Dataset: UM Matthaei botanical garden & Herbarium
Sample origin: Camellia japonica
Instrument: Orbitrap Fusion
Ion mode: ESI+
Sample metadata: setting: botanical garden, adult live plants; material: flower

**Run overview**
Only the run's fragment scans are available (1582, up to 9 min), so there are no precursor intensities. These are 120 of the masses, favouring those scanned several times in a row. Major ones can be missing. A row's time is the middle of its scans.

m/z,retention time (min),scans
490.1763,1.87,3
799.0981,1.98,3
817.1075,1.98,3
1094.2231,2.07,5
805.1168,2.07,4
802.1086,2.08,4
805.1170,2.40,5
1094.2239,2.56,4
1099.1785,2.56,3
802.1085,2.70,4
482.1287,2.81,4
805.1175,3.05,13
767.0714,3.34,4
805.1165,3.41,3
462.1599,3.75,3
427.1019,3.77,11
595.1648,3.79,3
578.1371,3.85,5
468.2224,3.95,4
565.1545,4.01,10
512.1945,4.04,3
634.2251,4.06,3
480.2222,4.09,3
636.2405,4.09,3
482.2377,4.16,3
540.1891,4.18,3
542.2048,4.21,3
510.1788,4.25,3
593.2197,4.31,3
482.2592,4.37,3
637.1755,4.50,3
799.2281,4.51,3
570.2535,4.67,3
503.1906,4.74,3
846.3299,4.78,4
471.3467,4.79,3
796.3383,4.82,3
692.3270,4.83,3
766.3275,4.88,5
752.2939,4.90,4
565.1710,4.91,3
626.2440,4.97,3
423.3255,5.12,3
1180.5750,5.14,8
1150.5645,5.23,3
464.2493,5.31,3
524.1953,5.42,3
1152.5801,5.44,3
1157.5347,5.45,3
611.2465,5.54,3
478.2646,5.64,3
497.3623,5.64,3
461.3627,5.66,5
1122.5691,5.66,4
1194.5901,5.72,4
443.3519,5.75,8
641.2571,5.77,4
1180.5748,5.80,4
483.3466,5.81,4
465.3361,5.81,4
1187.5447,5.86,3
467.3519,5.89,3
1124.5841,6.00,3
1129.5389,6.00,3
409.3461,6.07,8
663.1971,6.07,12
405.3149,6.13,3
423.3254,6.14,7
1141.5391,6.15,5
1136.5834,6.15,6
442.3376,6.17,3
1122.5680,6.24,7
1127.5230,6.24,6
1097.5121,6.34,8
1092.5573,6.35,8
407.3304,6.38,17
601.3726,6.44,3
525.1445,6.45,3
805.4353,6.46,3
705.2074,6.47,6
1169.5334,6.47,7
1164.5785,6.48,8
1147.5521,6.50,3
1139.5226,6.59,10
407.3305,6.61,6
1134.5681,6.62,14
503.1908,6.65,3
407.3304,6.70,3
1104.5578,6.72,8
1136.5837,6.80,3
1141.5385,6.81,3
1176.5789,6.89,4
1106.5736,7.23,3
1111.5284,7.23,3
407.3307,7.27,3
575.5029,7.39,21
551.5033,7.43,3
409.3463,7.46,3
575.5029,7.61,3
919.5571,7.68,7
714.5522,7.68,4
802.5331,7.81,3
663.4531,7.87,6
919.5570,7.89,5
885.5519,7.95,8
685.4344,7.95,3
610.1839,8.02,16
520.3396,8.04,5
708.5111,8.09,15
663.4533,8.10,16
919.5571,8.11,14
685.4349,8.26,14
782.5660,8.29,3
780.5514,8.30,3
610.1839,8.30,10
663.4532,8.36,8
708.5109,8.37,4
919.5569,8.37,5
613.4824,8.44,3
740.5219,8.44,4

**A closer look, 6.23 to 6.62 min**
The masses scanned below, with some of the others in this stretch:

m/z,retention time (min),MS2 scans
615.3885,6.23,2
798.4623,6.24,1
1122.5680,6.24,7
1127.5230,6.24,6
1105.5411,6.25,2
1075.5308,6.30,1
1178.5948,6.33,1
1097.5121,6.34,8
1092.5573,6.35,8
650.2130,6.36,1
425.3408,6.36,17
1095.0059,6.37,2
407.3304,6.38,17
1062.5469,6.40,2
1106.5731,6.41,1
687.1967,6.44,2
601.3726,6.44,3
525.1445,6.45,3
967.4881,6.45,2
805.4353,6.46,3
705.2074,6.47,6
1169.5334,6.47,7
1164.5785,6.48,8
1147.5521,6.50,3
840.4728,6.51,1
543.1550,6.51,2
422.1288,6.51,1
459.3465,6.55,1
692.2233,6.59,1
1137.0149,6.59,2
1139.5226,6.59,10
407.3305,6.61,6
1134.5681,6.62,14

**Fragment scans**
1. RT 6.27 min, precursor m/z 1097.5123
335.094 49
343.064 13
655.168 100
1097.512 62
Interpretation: [M+Na]+ of C52H82O23; a weak lead is CC1(C)CCC2(O)C(=O)CC3(C)C(=CCC4C5(C)CCC(OC6OC(C(=O)O)C(O)C(OC7OC(CO)C(O)C(O)C7OC7OCC(O)C(O)C7O)C6OC6OC(CO)C(O)C(O)C6O)C(C)(C)C5CCC43C)C2C1 or something close to it. (p = 0.52). Likely class: Organooxygen compounds.
Peak formulas, by exact mass: 1097.512: C52H82NaO23+ (precursor); 655.168: C23H36NaO20+; 343.064: C12H16NaO10+; 335.094: C11H20NaO10+

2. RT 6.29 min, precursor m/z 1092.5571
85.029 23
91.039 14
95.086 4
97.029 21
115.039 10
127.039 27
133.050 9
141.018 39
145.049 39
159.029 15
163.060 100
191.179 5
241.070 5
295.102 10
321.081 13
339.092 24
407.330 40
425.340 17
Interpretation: Elutes with scan 1, and together they fit one molecule, C52H82O23, as [M+Na]+ there and [M+NH4]+ here. [M+NH4]+ of C52H82O23; a weak lead is CC1(C)CCC2(O)C(=O)CC3(C)C(=CCC4C5(C)CCC(OC6OC(C(=O)O)C(O)C(OC7OC(CO)C(O)C(O)C7OC7OCC(O)C(O)C7O)C6OC6OC(CO)C(O)C(O)C6O)C(C)(C)C5CCC43C)C2C1 or something close to it. (p = 0.52).
Structure candidates for C52H82O23 [M+NH4]+, most likely first: 0.21 CC1(C)CCC2(O)C(=O)CC3(C)C(=CCC4C5(C)CCC(OC6OC(C(=O)O)C(O)C(OC7OC(CO)C(O)C(O)C7OC7OCC(O)C(O)C7O)C6OC6OC(CO)C(O)C(O)C6O)C(C)(C)C5CCC43C)C2C1; 0.04 CC1(C)CCC2(O)C(=O)CC3(C)C(=CCC4C5(C)CCC(OC6OC(C(=O)O)C(O)C(OC7OC(CO)C(O)C(O)C7O)C6OC6OCC(O)C(O)C6OC6OC(CO)C(O)C(O)C6O)C(C)(C)C5CCC43C)C2C1; 0.75 not listed
Peak formulas, by exact mass: 425.340: C29H45O2+; 407.330: C29H43O+; 339.092: C12H19O11+; 321.081: C12H17O10+; 295.102: C11H19O9+; 241.070: C11H13O6+; 191.179: C14H23+; 163.060: C6H11O5+; 159.029: C6H7O5+; 145.049: C6H9O4+; 141.018: C6H5O4+; 133.050: C5H9O4+; 127.039: C6H7O3+; 115.039: C5H7O3+; 97.029: C5H5O2+; 95.086: C7H11+; 91.039: C3H7O3+; 85.029: C4H5O2+

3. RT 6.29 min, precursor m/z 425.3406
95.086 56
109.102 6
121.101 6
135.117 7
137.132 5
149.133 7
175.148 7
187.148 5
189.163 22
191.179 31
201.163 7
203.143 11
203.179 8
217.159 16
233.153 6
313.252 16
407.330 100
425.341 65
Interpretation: The ion is C29H45O2+. Possibly formed in the source. (p = 1.00).
Peak formulas, by exact mass: 425.341: C29H45O2+ (precursor); 407.330: C29H43O+ (H2O lost); 313.252: C22H33O+; 233.153: C15H21O2+; 217.159: C15H21O+; 203.179: C15H23+; 203.143: C14H19O+; 201.163: C15H21+; 191.179: C14H23+; 189.163: C14H21+; 187.148: C14H19+; 175.148: C13H19+; 149.133: C11H17+; 137.132: C10H17+; 135.117: C10H15+; 121.101: C9H13+; 109.102: C8H13+; 95.086: C7H11+

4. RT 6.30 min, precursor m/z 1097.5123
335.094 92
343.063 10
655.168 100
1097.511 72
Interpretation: [M+Na]+ of C52H82O23; a weak lead is CC1(C)CCC2(O)C(=O)CC3(C)C(=CCC4C5(C)CCC(OC6OC(C(=O)O)C(O)C(OC7OC(CO)C(O)C(O)C7OC7OCC(O)C(O)C7O)C6OC6OC(CO)C(O)C(O)C6O)C(C)(C)C5CCC43C)C2C1 or something close to it. (p = 0.52). Likely class: Organooxygen compounds.
Peak formulas, by exact mass: 1097.511: C52H82NaO23+ (precursor); 655.168: C23H36NaO20+; 343.063: C12H16NaO10+; 335.094: C11H20NaO10+

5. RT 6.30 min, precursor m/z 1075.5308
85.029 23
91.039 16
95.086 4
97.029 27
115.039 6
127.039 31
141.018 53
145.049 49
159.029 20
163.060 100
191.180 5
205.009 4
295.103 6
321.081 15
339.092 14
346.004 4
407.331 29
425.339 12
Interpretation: Appears at about the same time as scan 1, and the two masses fit one molecule, C52H82O23, as [M+Na]+ there and [M+H]+ here. [M+H]+ of C52H82O23; a weak lead is CC1(C)CCC2(O)C(=O)CC3(C)C(=CCC4C5(C)CCC(OC6OC(C(=O)O)C(O)C(OC7OC(CO)C(O)C(O)C7OC7OCC(O)C(O)C7O)C6OC6OC(CO)C(O)C(O)C6O)C(C)(C)C5CCC43C)C2C1 or something close to it. (p = 0.51).
Peak formulas, by exact mass: 407.331: C29H43O+; 339.092: C12H19O11+; 321.081: C12H17O10+; 295.103: C11H19O9+; 191.180: C14H23+; 163.060: C6H11O5+; 159.029: C6H7O5+; 145.049: C6H9O4+; 141.018: C6H5O4+; 127.039: C6H7O3+; 115.039: C5H7O3+; 97.029: C5H5O2+; 95.086: C7H11+; 91.039: C3H7O3+; 85.029: C4H5O2+

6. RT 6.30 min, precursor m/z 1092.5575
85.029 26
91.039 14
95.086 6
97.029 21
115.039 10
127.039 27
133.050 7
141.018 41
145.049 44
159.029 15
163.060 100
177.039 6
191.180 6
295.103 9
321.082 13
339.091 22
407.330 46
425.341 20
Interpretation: Appears at about the same time as scan 1, and the two masses fit one molecule, C52H82O23, as [M+Na]+ there and [M+NH4]+ here. [M+NH4]+ of C52H82O23; a weak lead is CC1(C)CCC2(O)C(=O)CC3(C)C(=CCC4C5(C)CCC(OC6OC(C(=O)O)C(O)C(OC7OC(CO)C(O)C(O)C7OC7OCC(O)C(O)C7O)C6OC6OC(CO)C(O)C(O)C6O)C(C)(C)C5CCC43C)C2C1 or something close to it. (p = 0.52).
Structure candidates for C52H82O23 [M+NH4]+, most likely first: 0.21 CC1(C)CCC2(O)C(=O)CC3(C)C(=CCC4C5(C)CCC(OC6OC(C(=O)O)C(O)C(OC7OC(CO)C(O)C(O)C7OC7OCC(O)C(O)C7O)C6OC6OC(CO)C(O)C(O)C6O)C(C)(C)C5CCC43C)C2C1; 0.04 CC1(C)CCC2(O)C(=O)CC3(C)C(=CCC4C5(C)CCC(OC6OC(C(=O)O)C(O)C(OC7OC(CO)C(O)C(O)C7O)C6OC6OCC(O)C(O)C6OC6OC(CO)C(O)C(O)C6O)C(C)(C)C5CCC43C)C2C1; 0.75 not listed
Peak formulas, by exact mass: 425.341: C29H45O2+; 407.330: C29H43O+; 339.091: C12H19O11+; 321.082: C12H17O10+; 295.103: C11H19O9+; 191.180: C14H23+; 177.039: C6H9O6+; 163.060: C6H11O5+; 159.029: C6H7O5+; 145.049: C6H9O4+; 141.018: C6H5O4+; 133.050: C5H9O4+; 127.039: C6H7O3+; 115.039: C5H7O3+; 97.029: C5H5O2+; 95.086: C7H11+; 91.039: C3H7O3+; 85.029: C4H5O2+

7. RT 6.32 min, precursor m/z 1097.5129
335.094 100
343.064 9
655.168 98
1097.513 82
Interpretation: [M+Na]+ of C52H82O23; a weak lead is CC1(C)CCC2(O)C(=O)CC3(C)C(=CCC4C5(C)CCC(OC6OC(C(=O)O)C(O)C(OC7OC(CO)C(O)C(O)C7OC7OCC(O)C(O)C7O)C6OC6OC(CO)C(O)C(O)C6O)C(C)(C)C5CCC43C)C2C1 or something close to it. (p = 0.52). Likely class: Organooxygen compounds.
Peak formulas, by exact mass: 1097.513: C52H82NaO23+ (precursor); 655.168: C23H36NaO20+; 343.064: C12H16NaO10+; 335.094: C11H20NaO10+

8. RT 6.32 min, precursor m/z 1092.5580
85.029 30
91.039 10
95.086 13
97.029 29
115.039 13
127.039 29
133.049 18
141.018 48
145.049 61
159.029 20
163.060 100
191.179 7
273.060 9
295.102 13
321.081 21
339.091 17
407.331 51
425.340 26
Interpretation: Comes out with scan 1, and the two masses fit one molecule, C52H82O23, as [M+Na]+ there and [M+NH4]+ here. [M+NH4]+ of C52H82O23; a weak lead is CC1(C)CCC2(O)C(=O)CC3(C)C(=CCC4C5(C)CCC(OC6OC(C(=O)O)C(O)C(OC7OC(CO)C(O)C(O)C7OC7OCC(O)C(O)C7O)C6OC6OC(CO)C(O)C(O)C6O)C(C)(C)C5CCC43C)C2C1 or something close to it. (p = 0.52).
Structure candidates for C52H82O23 [M+NH4]+, most likely first: 0.21 CC1(C)CCC2(O)C(=O)CC3(C)C(=CCC4C5(C)CCC(OC6OC(C(=O)O)C(O)C(OC7OC(CO)C(O)C(O)C7OC7OCC(O)C(O)C7O)C6OC6OC(CO)C(O)C(O)C6O)C(C)(C)C5CCC43C)C2C1; 0.04 CC1(C)CCC2(O)C(=O)CC3(C)C(=CCC4C5(C)CCC(OC6OC(C(=O)O)C(O)C(OC7OC(CO)C(O)C(O)C7O)C6OC6OCC(O)C(O)C6OC6OC(CO)C(O)C(O)C6O)C(C)(C)C5CCC43C)C2C1; 0.75 not listed
Peak formulas, by exact mass: 407.331: C29H43O+; 321.081: C12H17O10+; 295.102: C11H19O9+; 273.060: C11H13O8+; 191.179: C14H23+; 163.060: C6H11O5+; 159.029: C6H7O5+; 145.049: C6H9O4+; 141.018: C6H5O4+; 133.049: C5H9O4+; 127.039: C6H7O3+; 115.039: C5H7O3+; 97.029: C5H5O2+; 95.086: C7H11+; 91.039: C3H7O3+; 85.029: C4H5O2+

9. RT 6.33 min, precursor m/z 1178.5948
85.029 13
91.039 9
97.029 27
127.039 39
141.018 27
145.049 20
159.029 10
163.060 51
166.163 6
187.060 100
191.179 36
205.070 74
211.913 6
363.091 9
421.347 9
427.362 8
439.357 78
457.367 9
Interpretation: Level 3: related to the [M+NH4]+ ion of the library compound, CC1(C)CCC2(C(=O)OC3OC(CO)C(O)C(O)C3O)CCC3(C)C(=CCC4C5(C)CCC(OC6OC(C(=O)O)C(OC7OC(CO)C(O)C(O)C7O)C(O)C6OC6OC(CO)C(O)C(O)C6O)C(C)(C)C5CCC43C)C2C1, with +C2H2O (+42.0106 Da). (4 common, 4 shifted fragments) Likely C56H88O25, observed as [M+NH4]+. The scaffold is a hypothesis.
Peak formulas, by exact mass: 439.357: C30H47O2+; 363.091: C14H19O11+; 205.070: C8H13O6+; 191.179: C14H23+; 187.060: C8H11O5+; 163.060: C6H11O5+; 159.029: C6H7O5+; 145.049: C6H9O4+; 141.018: C6H5O4+; 127.039: C6H7O3+; 85.029: C4H5O2+

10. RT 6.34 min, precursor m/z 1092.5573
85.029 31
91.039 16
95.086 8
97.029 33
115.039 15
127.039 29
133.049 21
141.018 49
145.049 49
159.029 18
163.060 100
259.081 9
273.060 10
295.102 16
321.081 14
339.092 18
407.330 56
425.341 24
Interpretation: Elutes with scan 1, and together they fit one molecule, C52H82O23, as [M+Na]+ there and [M+NH4]+ here. [M+NH4]+ of C52H82O23; a weak lead is CC1(C)CCC2(O)C(=O)CC3(C)C(=CCC4C5(C)CCC(OC6OC(C(=O)O)C(O)C(OC7OC(CO)C(O)C(O)C7OC7OCC(O)C(O)C7O)C6OC6OC(CO)C(O)C(O)C6O)C(C)(C)C5CCC43C)C2C1 or something close to it. (p = 0.52).
Structure candidates for C52H82O23 [M+NH4]+, most likely first: 0.21 CC1(C)CCC2(O)C(=O)CC3(C)C(=CCC4C5(C)CCC(OC6OC(C(=O)O)C(O)C(OC7OC(CO)C(O)C(O)C7OC7OCC(O)C(O)C7O)C6OC6OC(CO)C(O)C(O)C6O)C(C)(C)C5CCC43C)C2C1; 0.04 CC1(C)CCC2(O)C(=O)CC3(C)C(=CCC4C5(C)CCC(OC6OC(C(=O)O)C(O)C(OC7OC(CO)C(O)C(O)C7O)C6OC6OCC(O)C(O)C6OC6OC(CO)C(O)C(O)C6O)C(C)(C)C5CCC43C)C2C1; 0.75 not listed
Peak formulas, by exact mass: 425.341: C29H45O2+; 407.330: C29H43O+; 339.092: C12H19O11+; 321.081: C12H17O10+; 295.102: C11H19O9+; 273.060: C11H13O8+; 259.081: C11H15O7+; 163.060: C6H11O5+; 159.029: C6H7O5+; 145.049: C6H9O4+; 141.018: C6H5O4+; 133.049: C5H9O4+; 127.039: C6H7O3+; 115.039: C5H7O3+; 97.029: C5H5O2+; 95.086: C7H11+; 91.039: C3H7O3+; 85.029: C4H5O2+

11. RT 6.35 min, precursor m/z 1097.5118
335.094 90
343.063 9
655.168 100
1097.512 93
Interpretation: [M+Na]+ of C52H82O23; a weak lead is CC1(C)CCC2(O)C(=O)CC3(C)C(=CCC4C5(C)CCC(OC6OC(C(=O)O)C(O)C(OC7OC(CO)C(O)C(O)C7OC7OCC(O)C(O)C7O)C6OC6OC(CO)C(O)C(O)C6O)C(C)(C)C5CCC43C)C2C1 or something close to it. (p = 0.52).
Peak formulas, by exact mass: 1097.512: C52H82NaO23+ (precursor); 655.168: C23H36NaO20+; 343.063: C12H16NaO10+; 335.094: C11H20NaO10+

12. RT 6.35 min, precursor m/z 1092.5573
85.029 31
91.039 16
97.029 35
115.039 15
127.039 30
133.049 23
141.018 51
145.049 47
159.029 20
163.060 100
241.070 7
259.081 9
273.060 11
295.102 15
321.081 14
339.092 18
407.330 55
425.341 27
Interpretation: Elutes with scan 1, and together they fit one molecule, C52H82O23, as [M+Na]+ there and [M+NH4]+ here. [M+NH4]+ of C52H82O23; a weak lead is CC1(C)CCC2(O)C(=O)CC3(C)C(=CCC4C5(C)CCC(OC6OC(C(=O)O)C(O)C(OC7OC(CO)C(O)C(O)C7OC7OCC(O)C(O)C7O)C6OC6OC(CO)C(O)C(O)C6O)C(C)(C)C5CCC43C)C2C1 or something close to it. (p = 0.52).
Structure candidates for C52H82O23 [M+NH4]+, most likely first: 0.21 CC1(C)CCC2(O)C(=O)CC3(C)C(=CCC4C5(C)CCC(OC6OC(C(=O)O)C(O)C(OC7OC(CO)C(O)C(O)C7OC7OCC(O)C(O)C7O)C6OC6OC(CO)C(O)C(O)C6O)C(C)(C)C5CCC43C)C2C1; 0.04 CC1(C)CCC2(O)C(=O)CC3(C)C(=CCC4C5(C)CCC(OC6OC(C(=O)O)C(O)C(OC7OC(CO)C(O)C(O)C7O)C6OC6OCC(O)C(O)C6OC6OC(CO)C(O)C(O)C6O)C(C)(C)C5CCC43C)C2C1; 0.75 not listed
Peak formulas, by exact mass: 425.341: C29H45O2+; 407.330: C29H43O+; 339.092: C12H19O11+; 321.081: C12H17O10+; 295.102: C11H19O9+; 273.060: C11H13O8+; 259.081: C11H15O7+; 241.070: C11H13O6+; 163.060: C6H11O5+; 159.029: C6H7O5+; 145.049: C6H9O4+; 141.018: C6H5O4+; 133.049: C5H9O4+; 127.039: C6H7O3+; 115.039: C5H7O3+; 97.029: C5H5O2+; 91.039: C3H7O3+; 85.029: C4H5O2+

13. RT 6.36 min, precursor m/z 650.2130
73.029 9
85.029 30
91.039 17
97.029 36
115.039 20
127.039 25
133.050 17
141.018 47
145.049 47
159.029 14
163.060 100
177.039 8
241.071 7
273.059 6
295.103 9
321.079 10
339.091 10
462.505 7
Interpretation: Ion formula probably C23H40NO20+. (p = 0.59).
Peak formulas, by exact mass: 339.091: C12H19O11+; 295.103: C11H19O9+; 241.071: C11H13O6+; 177.039: C6H9O6+; 163.060: C6H11O5+; 159.029: C6H7O5+; 145.049: C6H9O4+; 141.018: C6H5O4+; 133.050: C5H9O4+; 127.039: C6H7O3+; 115.039: C5H7O3+; 97.029: C5H5O2+; 91.039: C3H7O3+; 85.029: C4H5O2+; 73.029: C3H5O2+

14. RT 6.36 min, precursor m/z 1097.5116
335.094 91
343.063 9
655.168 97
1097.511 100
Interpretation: [M+Na]+ of C52H82O23; a weak lead is CC1(C)CCC2(O)C(=O)CC3(C)C(=CCC4C5(C)CCC(OC6OC(C(=O)O)C(O)C(OC7OC(CO)C(O)C(O)C7OC7OCC(O)C(O)C7O)C6OC6OC(CO)C(O)C(O)C6O)C(C)(C)C5CCC43C)C2C1 or something close to it. (p = 0.52). Likely class: Organooxygen compounds.
Peak formulas, by exact mass: 1097.511: C52H82NaO23+ (precursor); 655.168: C23H36NaO20+; 343.063: C12H16NaO10+; 335.094: C11H20NaO10+

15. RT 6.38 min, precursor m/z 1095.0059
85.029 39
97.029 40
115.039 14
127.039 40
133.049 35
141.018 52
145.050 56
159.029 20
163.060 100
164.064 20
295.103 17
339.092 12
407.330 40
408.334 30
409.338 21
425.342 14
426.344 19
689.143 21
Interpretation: Fragments with one fitting formula: 145.050 C6H9O4+, 141.018 C6H5O4+, 127.039 C6H7O3+, 115.039 C5H7O3+, 97.029 C5H5O2+, 85.029 C4H5O2+. No confident formula. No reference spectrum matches.

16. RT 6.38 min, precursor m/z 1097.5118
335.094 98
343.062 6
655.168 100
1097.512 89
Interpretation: [M+Na]+ of C52H82O23; a weak lead is CC1(C)CCC2(O)C(=O)CC3(C)C(=CCC4C5(C)CCC(OC6OC(C(=O)O)C(O)C(OC7OC(CO)C(O)C(O)C7OC7OCC(O)C(O)C7O)C6OC6OC(CO)C(O)C(O)C6O)C(C)(C)C5CCC43C)C2C1 or something close to it. (p = 0.52).
Peak formulas, by exact mass: 1097.512: C52H82NaO23+ (precursor); 655.168: C23H36NaO20+; 335.094: C11H20NaO10+

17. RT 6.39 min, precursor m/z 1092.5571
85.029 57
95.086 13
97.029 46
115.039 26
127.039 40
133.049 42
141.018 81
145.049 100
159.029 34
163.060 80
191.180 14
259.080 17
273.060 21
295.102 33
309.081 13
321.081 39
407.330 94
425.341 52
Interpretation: Elutes with scan 1, and together they fit one molecule, C52H82O23, as [M+Na]+ there and [M+NH4]+ here. [M+NH4]+ of C52H82O23; a weak lead is CC1(C)CCC2(O)C(=O)CC3(C)C(=CCC4C5(C)CCC(OC6OC(C(=O)O)C(O)C(OC7OC(CO)C(O)C(O)C7OC7OCC(O)C(O)C7O)C6OC6OC(CO)C(O)C(O)C6O)C(C)(C)C5CCC43C)C2C1 or something close to it. (p = 0.52).
Structure candidates for C52H82O23 [M+NH4]+, most likely first: 0.21 CC1(C)CCC2(O)C(=O)CC3(C)C(=CCC4C5(C)CCC(OC6OC(C(=O)O)C(O)C(OC7OC(CO)C(O)C(O)C7OC7OCC(O)C(O)C7O)C6OC6OC(CO)C(O)C(O)C6O)C(C)(C)C5CCC43C)C2C1; 0.04 CC1(C)CCC2(O)C(=O)CC3(C)C(=CCC4C5(C)CCC(OC6OC(C(=O)O)C(O)C(OC7OC(CO)C(O)C(O)C7O)C6OC6OCC(O)C(O)C6OC6OC(CO)C(O)C(O)C6O)C(C)(C)C5CCC43C)C2C1; 0.75 not listed
Peak formulas, by exact mass: 425.341: C29H45O2+; 407.330: C29H43O+; 321.081: C12H17O10+; 309.081: C11H17O10+; 295.102: C11H19O9+; 273.060: C11H13O8+; 259.080: C11H15O7+; 191.180: C14H23+; 163.060: C6H11O5+; 159.029: C6H7O5+; 145.049: C6H9O4+; 141.018: C6H5O4+; 133.049: C5H9O4+; 127.039: C6H7O3+; 115.039: C5H7O3+; 97.029: C5H5O2+; 95.086: C7H11+; 85.029: C4H5O2+

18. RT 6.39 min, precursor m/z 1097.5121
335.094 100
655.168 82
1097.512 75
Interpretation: [M+Na]+ of C52H82O23; a weak lead is CC1(C)CCC2(O)C(=O)CC3(C)C(=CCC4C5(C)CCC(OC6OC(C(=O)O)C(O)C(OC7OC(CO)C(O)C(O)C7OC7OCC(O)C(O)C7O)C6OC6OC(CO)C(O)C(O)C6O)C(C)(C)C5CCC43C)C2C1 or something close to it. (p = 0.52).
Peak formulas, by exact mass: 1097.512: C52H82NaO23+ (precursor); 655.168: C23H36NaO20+; 335.094: C11H20NaO10+

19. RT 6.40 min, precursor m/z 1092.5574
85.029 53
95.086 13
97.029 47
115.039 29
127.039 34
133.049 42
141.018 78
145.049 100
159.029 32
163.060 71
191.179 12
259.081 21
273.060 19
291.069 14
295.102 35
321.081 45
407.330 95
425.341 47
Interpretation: Appears at about the same time as scan 1, and the two masses fit one molecule, C52H82O23, as [M+Na]+ there and [M+NH4]+ here. [M+NH4]+ of C52H82O23; a weak lead is CC1(C)CCC2(O)C(=O)CC3(C)C(=CCC4C5(C)CCC(OC6OC(C(=O)O)C(O)C(OC7OC(CO)C(O)C(O)C7OC7OCC(O)C(O)C7O)C6OC6OC(CO)C(O)C(O)C6O)C(C)(C)C5CCC43C)C2C1 or something close to it. (p = 0.52).
Structure candidates for C52H82O23 [M+NH4]+, most likely first: 0.21 CC1(C)CCC2(O)C(=O)CC3(C)C(=CCC4C5(C)CCC(OC6OC(C(=O)O)C(O)C(OC7OC(CO)C(O)C(O)C7OC7OCC(O)C(O)C7O)C6OC6OC(CO)C(O)C(O)C6O)C(C)(C)C5CCC43C)C2C1; 0.04 CC1(C)CCC2(O)C(=O)CC3(C)C(=CCC4C5(C)CCC(OC6OC(C(=O)O)C(O)C(OC7OC(CO)C(O)C(O)C7O)C6OC6OCC(O)C(O)C6OC6OC(CO)C(O)C(O)C6O)C(C)(C)C5CCC43C)C2C1; 0.75 not listed
Peak formulas, by exact mass: 425.341: C29H45O2+; 407.330: C29H43O+; 321.081: C12H17O10+; 295.102: C11H19O9+; 273.060: C11H13O8+; 259.081: C11H15O7+; 191.179: C14H23+; 163.060: C6H11O5+; 159.029: C6H7O5+; 145.049: C6H9O4+; 141.018: C6H5O4+; 133.049: C5H9O4+; 127.039: C6H7O3+; 115.039: C5H7O3+; 97.029: C5H5O2+; 95.086: C7H11+; 85.029: C4H5O2+

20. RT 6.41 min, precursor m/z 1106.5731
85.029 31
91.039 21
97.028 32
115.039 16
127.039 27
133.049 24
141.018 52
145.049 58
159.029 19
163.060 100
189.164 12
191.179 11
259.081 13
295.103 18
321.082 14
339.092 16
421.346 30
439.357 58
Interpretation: Ion C53H88NO23+, likely [M+NH4]+ of C53H84O23; structure open. (p = 0.92). Likely class: Prenol lipids.
Structure candidates for C53H84O23 [M+NH4]+, most likely first: 0.07 Pseudo-ginsenoside-RI3, CC1(C)CCC2(C(=O)OC3OCC(O)C(O)C3O)CCC3(C)C(=CCC4C5(C)CCC(OC6OC(COC7OC(C(=O)O)C(O)C(O)C7OC7OC(CO)C(O)C(O)C7O)C(O)C(O)C6O)C(C)(C)C5CCC43C)C2C1; 0.03 Stipuleanoside r2, CC1(C)CCC2(C(=O)OC3OC(CO)C(O)C(O)C3O)CCC3(C)C(=CCC4C5(C)CCC(OC6OC(C(=O)O)C(OC7OC(CO)C(O)C7O)C(OC7OC(CO)C(O)C(O)C7O)C6O)C(C)(C)C5CCC43C)C2C1; 0.90 not listed
Peak formulas, by exact mass: 439.357: C30H47O2+; 421.346: C30H45O+; 339.092: C12H19O11+; 321.082: C12H17O10+; 295.103: C11H19O9+; 259.081: C11H15O7+; 191.179: C14H23+; 189.164: C14H21+; 163.060: C6H11O5+; 159.029: C6H7O5+; 145.049: C6H9O4+; 141.018: C6H5O4+; 133.049: C5H9O4+; 127.039: C6H7O3+; 115.039: C5H7O3+; 97.028: C5H5O2+; 91.039: C3H7O3+; 85.029: C4H5O2+

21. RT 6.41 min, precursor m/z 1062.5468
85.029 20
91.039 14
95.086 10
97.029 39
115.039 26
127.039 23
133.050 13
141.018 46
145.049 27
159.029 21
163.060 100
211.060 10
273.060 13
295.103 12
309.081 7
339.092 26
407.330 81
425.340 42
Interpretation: [M+NH4]+ of C51H80O22; a weak lead is CC1(C)CCC2(O)C(=O)CC3(C)C(=CCC4C5(C)CCC(OC6OC(C(=O)O)C(OC7OC(CO)C(O)C7O)C(OC7OCC(O)C(O)C7O)C6OC6OC(CO)C(O)C(O)C6O)C(C)(C)C5CCC43C)C2C1 or something close to it. (p = 0.52).
Peak formulas, by exact mass: 425.340: C29H45O2+; 407.330: C29H43O+; 339.092: C12H19O11+; 309.081: C11H17O10+; 295.103: C11H19O9+; 273.060: C11H13O8+; 211.060: C10H11O5+; 163.060: C6H11O5+; 159.029: C6H7O5+; 145.049: C6H9O4+; 141.018: C6H5O4+; 133.050: C5H9O4+; 127.039: C6H7O3+; 115.039: C5H7O3+; 97.029: C5H5O2+; 95.086: C7H11+; 91.039: C3H7O3+; 85.029: C4H5O2+

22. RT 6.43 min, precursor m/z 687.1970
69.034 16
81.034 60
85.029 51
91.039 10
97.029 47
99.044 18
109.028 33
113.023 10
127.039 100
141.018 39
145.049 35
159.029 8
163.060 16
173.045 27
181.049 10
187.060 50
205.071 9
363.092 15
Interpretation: Ion formula probably C26H39O21+. (p = 0.76).
Peak formulas, by exact mass: 363.092: C14H19O11+; 205.071: C8H13O6+; 187.060: C8H11O5+; 181.049: C9H9O4+; 173.045: C7H9O5+; 163.060: C6H11O5+; 159.029: C6H7O5+; 145.049: C6H9O4+; 141.018: C6H5O4+; 127.039: C6H7O3+; 113.023: C5H5O3+; 109.028: C6H5O2+; 99.044: C5H7O2+; 97.029: C5H5O2+; 91.039: C3H7O3+; 85.029: C4H5O2+; 81.034: C5H5O+; 69.034: C4H5O+

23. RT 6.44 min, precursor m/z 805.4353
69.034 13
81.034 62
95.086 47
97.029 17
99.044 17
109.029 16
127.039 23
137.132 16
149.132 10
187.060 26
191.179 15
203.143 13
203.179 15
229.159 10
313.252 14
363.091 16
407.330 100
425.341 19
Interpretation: Fragments with one fitting formula: 149.132 C11H17+, 137.132 C10H17+, 127.039 C6H7O3+, 109.029 C6H5O2+, 99.044 C5H7O2+, 97.029 C5H5O2+, 95.086 C7H11+, 81.034 C5H5O+. No confident formula. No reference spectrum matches.

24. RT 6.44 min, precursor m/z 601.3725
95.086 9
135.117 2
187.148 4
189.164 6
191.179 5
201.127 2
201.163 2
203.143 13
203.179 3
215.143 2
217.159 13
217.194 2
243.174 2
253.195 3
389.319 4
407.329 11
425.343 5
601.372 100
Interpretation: The ion is C35H53O8+. (p = 0.97).
Peak formulas, by exact mass: 601.372: C35H53O8+ (precursor); 425.343: C29H45O2+; 253.195: C19H25+; 243.174: C17H23O+; 217.159: C15H21O+; 215.143: C15H19O+; 203.179: C15H23+; 203.143: C14H19O+; 201.163: C15H21+; 201.127: C14H17O+; 191.179: C14H23+; 189.164: C14H21+; 187.148: C14H19+; 135.117: C10H15+; 95.086: C7H11+

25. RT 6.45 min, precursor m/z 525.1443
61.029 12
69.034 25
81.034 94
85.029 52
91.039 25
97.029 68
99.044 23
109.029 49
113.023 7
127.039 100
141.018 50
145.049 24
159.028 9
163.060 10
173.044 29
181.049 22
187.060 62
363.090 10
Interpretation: Ion formula probably C20H29O16+. (p = 0.76).
Peak formulas, by exact mass: 187.060: C8H11O5+; 181.049: C9H9O4+; 173.044: C7H9O5+; 163.060: C6H11O5+; 159.028: C6H7O5+; 145.049: C6H9O4+; 141.018: C6H5O4+; 127.039: C6H7O3+; 113.023: C5H5O3+; 109.029: C6H5O2+; 99.044: C5H7O2+; 97.029: C5H5O2+; 91.039: C3H7O3+; 85.029: C4H5O2+; 81.034: C5H5O+; 69.034: C4H5O+; 61.029: C2H5O2+

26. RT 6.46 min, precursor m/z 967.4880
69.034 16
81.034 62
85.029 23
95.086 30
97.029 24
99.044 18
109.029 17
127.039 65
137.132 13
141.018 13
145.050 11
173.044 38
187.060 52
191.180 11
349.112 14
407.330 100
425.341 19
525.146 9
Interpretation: Ion formula probably C47H76NaO19+. This ion alone may not settle the call. (p = 0.73).
Peak formulas, by exact mass: 425.341: C29H45O2+; 349.112: C14H21O10+; 191.180: C14H23+; 187.060: C8H11O5+; 173.044: C7H9O5+; 145.050: C6H9O4+; 141.018: C6H5O4+; 137.132: C10H17+; 127.039: C6H7O3+; 109.029: C6H5O2+; 99.044: C5H7O2+; 97.029: C5H5O2+; 95.086: C7H11+; 85.029: C4H5O2+; 81.034: C5H5O+; 69.034: C4H5O+

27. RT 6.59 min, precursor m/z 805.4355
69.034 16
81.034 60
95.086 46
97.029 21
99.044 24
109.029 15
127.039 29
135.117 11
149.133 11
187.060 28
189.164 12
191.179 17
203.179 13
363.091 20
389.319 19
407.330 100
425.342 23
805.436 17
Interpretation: Fragments with one fitting formula: 149.133 C11H17+, 135.117 C10H15+, 127.039 C6H7O3+, 109.029 C6H5O2+, 99.044 C5H7O2+, 97.029 C5H5O2+, 95.086 C7H11+, 81.034 C5H5O+, 69.034 C4H5O+. No confident formula. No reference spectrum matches.

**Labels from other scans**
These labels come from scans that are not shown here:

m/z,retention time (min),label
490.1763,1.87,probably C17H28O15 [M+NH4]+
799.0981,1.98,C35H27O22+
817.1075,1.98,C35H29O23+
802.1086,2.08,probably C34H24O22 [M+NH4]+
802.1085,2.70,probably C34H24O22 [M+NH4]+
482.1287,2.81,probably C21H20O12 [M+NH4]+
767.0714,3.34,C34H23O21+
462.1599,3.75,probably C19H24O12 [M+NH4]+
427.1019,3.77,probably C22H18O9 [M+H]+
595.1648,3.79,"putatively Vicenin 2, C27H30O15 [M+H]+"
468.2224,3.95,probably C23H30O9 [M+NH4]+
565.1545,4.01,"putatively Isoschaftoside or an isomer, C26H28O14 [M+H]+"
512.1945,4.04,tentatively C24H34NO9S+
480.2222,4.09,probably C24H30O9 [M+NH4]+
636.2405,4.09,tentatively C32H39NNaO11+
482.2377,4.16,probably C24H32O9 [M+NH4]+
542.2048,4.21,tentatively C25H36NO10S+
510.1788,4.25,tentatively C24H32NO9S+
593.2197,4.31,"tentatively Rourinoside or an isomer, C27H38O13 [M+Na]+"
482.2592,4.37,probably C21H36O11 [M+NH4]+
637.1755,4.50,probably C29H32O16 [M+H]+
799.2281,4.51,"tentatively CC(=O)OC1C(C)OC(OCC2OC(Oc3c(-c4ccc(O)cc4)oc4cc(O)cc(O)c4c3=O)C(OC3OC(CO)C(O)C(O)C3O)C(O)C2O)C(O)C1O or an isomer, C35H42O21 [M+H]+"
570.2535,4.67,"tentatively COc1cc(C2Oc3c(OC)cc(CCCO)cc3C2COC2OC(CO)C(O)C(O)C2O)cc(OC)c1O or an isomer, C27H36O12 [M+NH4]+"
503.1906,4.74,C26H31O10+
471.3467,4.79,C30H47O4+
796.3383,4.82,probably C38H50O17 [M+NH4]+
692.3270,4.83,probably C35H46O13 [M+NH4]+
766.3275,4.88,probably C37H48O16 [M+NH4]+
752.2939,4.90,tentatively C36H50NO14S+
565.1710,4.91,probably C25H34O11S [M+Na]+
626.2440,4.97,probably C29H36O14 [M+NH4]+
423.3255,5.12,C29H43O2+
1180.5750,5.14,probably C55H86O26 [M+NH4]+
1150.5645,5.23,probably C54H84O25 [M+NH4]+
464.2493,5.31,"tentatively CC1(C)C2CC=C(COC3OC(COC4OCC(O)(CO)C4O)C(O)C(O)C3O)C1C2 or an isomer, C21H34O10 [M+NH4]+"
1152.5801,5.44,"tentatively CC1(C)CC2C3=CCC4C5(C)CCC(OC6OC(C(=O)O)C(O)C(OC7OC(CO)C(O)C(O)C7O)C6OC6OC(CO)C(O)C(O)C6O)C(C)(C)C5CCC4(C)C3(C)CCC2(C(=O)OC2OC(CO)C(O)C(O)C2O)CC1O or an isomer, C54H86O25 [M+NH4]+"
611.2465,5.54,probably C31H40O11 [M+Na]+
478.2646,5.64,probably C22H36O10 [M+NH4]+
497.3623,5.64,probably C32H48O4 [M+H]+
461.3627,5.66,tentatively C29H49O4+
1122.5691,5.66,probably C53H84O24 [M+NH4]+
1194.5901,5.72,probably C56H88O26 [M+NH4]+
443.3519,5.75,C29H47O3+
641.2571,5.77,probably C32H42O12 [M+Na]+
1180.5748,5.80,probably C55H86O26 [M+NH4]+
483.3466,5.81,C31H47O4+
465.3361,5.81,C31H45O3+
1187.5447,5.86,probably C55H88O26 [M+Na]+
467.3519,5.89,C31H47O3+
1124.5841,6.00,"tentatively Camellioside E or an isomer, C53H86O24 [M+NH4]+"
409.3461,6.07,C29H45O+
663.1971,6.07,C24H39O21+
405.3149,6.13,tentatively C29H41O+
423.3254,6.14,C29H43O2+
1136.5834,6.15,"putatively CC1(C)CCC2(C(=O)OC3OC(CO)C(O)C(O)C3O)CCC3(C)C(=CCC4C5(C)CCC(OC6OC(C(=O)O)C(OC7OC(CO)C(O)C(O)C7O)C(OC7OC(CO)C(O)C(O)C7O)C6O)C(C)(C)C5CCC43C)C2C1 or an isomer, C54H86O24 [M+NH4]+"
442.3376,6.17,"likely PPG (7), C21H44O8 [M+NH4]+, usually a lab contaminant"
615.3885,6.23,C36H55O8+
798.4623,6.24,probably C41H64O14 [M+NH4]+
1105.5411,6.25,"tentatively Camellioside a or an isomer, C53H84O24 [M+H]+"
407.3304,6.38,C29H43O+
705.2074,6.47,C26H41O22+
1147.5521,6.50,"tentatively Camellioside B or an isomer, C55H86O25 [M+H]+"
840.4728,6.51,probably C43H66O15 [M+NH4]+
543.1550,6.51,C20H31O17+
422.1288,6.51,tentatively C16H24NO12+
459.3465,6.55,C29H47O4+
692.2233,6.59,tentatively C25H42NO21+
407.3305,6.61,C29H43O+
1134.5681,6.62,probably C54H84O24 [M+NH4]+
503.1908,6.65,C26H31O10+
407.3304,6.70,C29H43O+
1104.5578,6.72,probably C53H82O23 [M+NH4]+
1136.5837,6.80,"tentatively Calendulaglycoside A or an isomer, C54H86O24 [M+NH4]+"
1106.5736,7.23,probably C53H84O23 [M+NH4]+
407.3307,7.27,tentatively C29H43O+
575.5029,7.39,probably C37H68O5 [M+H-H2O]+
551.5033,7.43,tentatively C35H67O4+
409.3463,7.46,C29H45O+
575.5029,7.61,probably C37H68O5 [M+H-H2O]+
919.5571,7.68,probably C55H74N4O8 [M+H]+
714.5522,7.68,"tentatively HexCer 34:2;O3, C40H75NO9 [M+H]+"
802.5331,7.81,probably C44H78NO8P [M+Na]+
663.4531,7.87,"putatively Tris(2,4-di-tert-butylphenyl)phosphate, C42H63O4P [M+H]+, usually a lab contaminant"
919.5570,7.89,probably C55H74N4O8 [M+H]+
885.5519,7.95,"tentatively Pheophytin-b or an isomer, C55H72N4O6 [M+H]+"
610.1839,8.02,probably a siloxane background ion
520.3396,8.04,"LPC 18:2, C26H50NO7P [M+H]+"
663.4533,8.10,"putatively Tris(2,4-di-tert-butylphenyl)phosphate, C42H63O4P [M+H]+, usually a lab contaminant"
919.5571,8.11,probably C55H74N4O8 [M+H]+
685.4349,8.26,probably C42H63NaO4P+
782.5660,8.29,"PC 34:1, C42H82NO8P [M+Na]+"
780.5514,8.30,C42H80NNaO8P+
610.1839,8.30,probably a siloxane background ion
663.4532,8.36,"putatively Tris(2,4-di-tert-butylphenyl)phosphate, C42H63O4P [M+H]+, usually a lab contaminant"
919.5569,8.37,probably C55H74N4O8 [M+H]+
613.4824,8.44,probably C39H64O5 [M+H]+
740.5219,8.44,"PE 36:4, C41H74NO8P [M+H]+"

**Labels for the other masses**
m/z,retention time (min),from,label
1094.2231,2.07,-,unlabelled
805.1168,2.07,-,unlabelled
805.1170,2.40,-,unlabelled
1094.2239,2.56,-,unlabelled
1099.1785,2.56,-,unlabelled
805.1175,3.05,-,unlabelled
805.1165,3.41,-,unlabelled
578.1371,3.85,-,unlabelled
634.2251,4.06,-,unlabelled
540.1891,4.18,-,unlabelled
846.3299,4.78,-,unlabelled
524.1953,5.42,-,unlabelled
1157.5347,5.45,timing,probably [M+Na]+ of the molecule that gives 1152.5801 (C54H86O25)
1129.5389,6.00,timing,probably [M+Na]+ of the molecule that gives 1124.5841 (tentatively Camellioside E or an isomer)
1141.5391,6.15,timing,probably [M+Na]+ of the molecule that gives 1136.5834 (C54H86O24)
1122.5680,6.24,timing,probably [M+NH4]+ of the molecule that gives 1105.5411 (tentatively Camellioside a or an isomer)
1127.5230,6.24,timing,probably [M+Na]+ of the molecule that gives 1105.5411 (tentatively Camellioside a or an isomer)
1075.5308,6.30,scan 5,"tentatively CC1(C)CCC2(O)C(=O)CC3(C)C(=CCC4C5(C)CCC(OC6OC(C(=O)O)C(O)C(OC7OC(CO)C(O)C(O)C7OC7OCC(O)C(O)C7O)C6OC6OC(CO)C(O)C(O)C6O)C(C)(C)C5CCC43C)C2C1 or an isomer, C52H82O23 [M+H]+"
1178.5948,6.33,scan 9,probably C56H88O25 [M+NH4]+
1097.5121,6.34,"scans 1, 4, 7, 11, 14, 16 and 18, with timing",probably [M+Na]+ of the molecule that gives 1075.5308 (C52H82O23)
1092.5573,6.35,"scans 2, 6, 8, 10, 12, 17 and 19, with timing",probably [M+NH4]+ of the molecule that gives 1075.5308 (C52H82O23)
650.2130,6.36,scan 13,tentatively C23H40NO20+
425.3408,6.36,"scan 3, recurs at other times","C29H45O2+ (perhaps background, or a peak's tail)"
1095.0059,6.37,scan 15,unlabelled
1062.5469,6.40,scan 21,"tentatively CC1(C)CCC2(O)C(=O)CC3(C)C(=CCC4C5(C)CCC(OC6OC(C(=O)O)C(OC7OC(CO)C(O)C7O)C(OC7OCC(O)C(O)C7O)C6OC6OC(CO)C(O)C(O)C6O)C(C)(C)C5CCC43C)C2C1 or an isomer, C51H80O22 [M+NH4]+"
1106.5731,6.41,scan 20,probably C53H84O23 [M+NH4]+
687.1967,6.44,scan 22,tentatively C26H39O21+
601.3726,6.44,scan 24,C35H53O8+
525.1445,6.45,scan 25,tentatively C20H29O16+
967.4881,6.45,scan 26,tentatively C47H76NaO19+
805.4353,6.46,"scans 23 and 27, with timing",probably [M+H-H2O]+ of the molecule that gives 840.4728 (C43H66O15)
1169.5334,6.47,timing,probably [M+Na]+ of the molecule that gives 1147.5521 (tentatively Camellioside B or an isomer)
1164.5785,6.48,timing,probably [M+NH4]+ of the molecule that gives 1147.5521 (tentatively Camellioside B or an isomer)
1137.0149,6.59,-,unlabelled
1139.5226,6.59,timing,probably [M+Na]+ of the molecule that gives 1134.5681 (C54H84O24)
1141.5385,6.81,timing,probably [M+Na]+ of the molecule that gives 1136.5837 (tentatively Calendulaglycoside A or an isomer)
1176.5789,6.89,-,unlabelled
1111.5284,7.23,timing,probably [M+Na]+ of the molecule that gives 1106.5736 (C53H84O23)
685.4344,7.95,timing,"probably [M+Na]+ of the molecule that gives 663.4531 (putatively Tris(2,4-di-tert-butylphenyl)phosphate), usually a lab contaminant"
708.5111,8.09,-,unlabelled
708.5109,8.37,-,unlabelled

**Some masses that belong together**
- At 5.44 min, 2 masses probably come from one molecule, tentatively CC1(C)CC2C3=CCC4C5(C)CCC(OC6OC(C(=O)O)C(O)C(OC7OC(CO)C(O)C(O)C7O)C6OC6OC(CO)C(O)C(O)C6O)C(C)(C)C5CCC4(C)C3(C)CCC2(C(=O)OC2OC(CO)C(O)C(O)C2O)CC1O or an isomer (C54H86O25): 1152.5801 [M+NH4]+ and 1157.5347 [M+Na]+.
- At 6.00 min, 2 masses probably come from one molecule, tentatively Camellioside E or an isomer (C53H86O24): 1124.5841 [M+NH4]+ and 1129.5389 [M+Na]+.
- At 6.15 min, 2 masses probably come from one molecule, putatively CC1(C)CCC2(C(=O)OC3OC(CO)C(O)C(O)C3O)CCC3(C)C(=CCC4C5(C)CCC(OC6OC(C(=O)O)C(OC7OC(CO)C(O)C(O)C7O)C(OC7OC(CO)C(O)C(O)C7O)C6O)C(C)(C)C5CCC43C)C2C1 or an isomer (C54H86O24): 1136.5834 [M+NH4]+ and 1141.5391 [M+Na]+.
- At 6.25 min, 3 masses probably come from one molecule, tentatively Camellioside a or an isomer (C53H84O24): 1105.5411 [M+H]+, 1127.5230 [M+Na]+ and 1122.5680 [M+NH4]+.
- At 6.30 min, 3 masses probably come from one molecule, tentatively CC1(C)CCC2(O)C(=O)CC3(C)C(=CCC4C5(C)CCC(OC6OC(C(=O)O)C(O)C(OC7OC(CO)C(O)C(O)C7OC7OCC(O)C(O)C7O)C6OC6OC(CO)C(O)C(O)C6O)C(C)(C)C5CCC43C)C2C1 or an isomer (C52H82O23): 1075.5308 [M+H]+, 1097.5121 [M+Na]+ and 1092.5573 [M+NH4]+.
- At 6.50 min, 3 masses probably come from one molecule, tentatively Camellioside B or an isomer (C55H86O25): 1147.5521 [M+H]+, 1169.5334 [M+Na]+ and 1164.5785 [M+NH4]+.
- At 6.51 min, 2 masses probably come from one molecule, C43H66O15: 840.4728 [M+NH4]+ and 805.4353 [M+H-H2O]+.
- At 6.62 min, 2 masses probably come from one molecule, C54H84O24: 1134.5681 [M+NH4]+ and 1139.5226 [M+Na]+.
- At 6.80 min, 2 masses probably come from one molecule, tentatively Calendulaglycoside A or an isomer (C54H86O24): 1136.5837 [M+NH4]+ and 1141.5385 [M+Na]+.
- At 7.23 min, 2 masses probably come from one molecule, C53H84O23: 1106.5736 [M+NH4]+ and 1111.5284 [M+Na]+.
- At 7.87 min, 2 masses probably come from one molecule, putatively Tris(2,4-di-tert-butylphenyl)phosphate (C42H63O4P), usually a lab contaminant: 663.4531 [M+H]+ and 685.4344 [M+Na]+.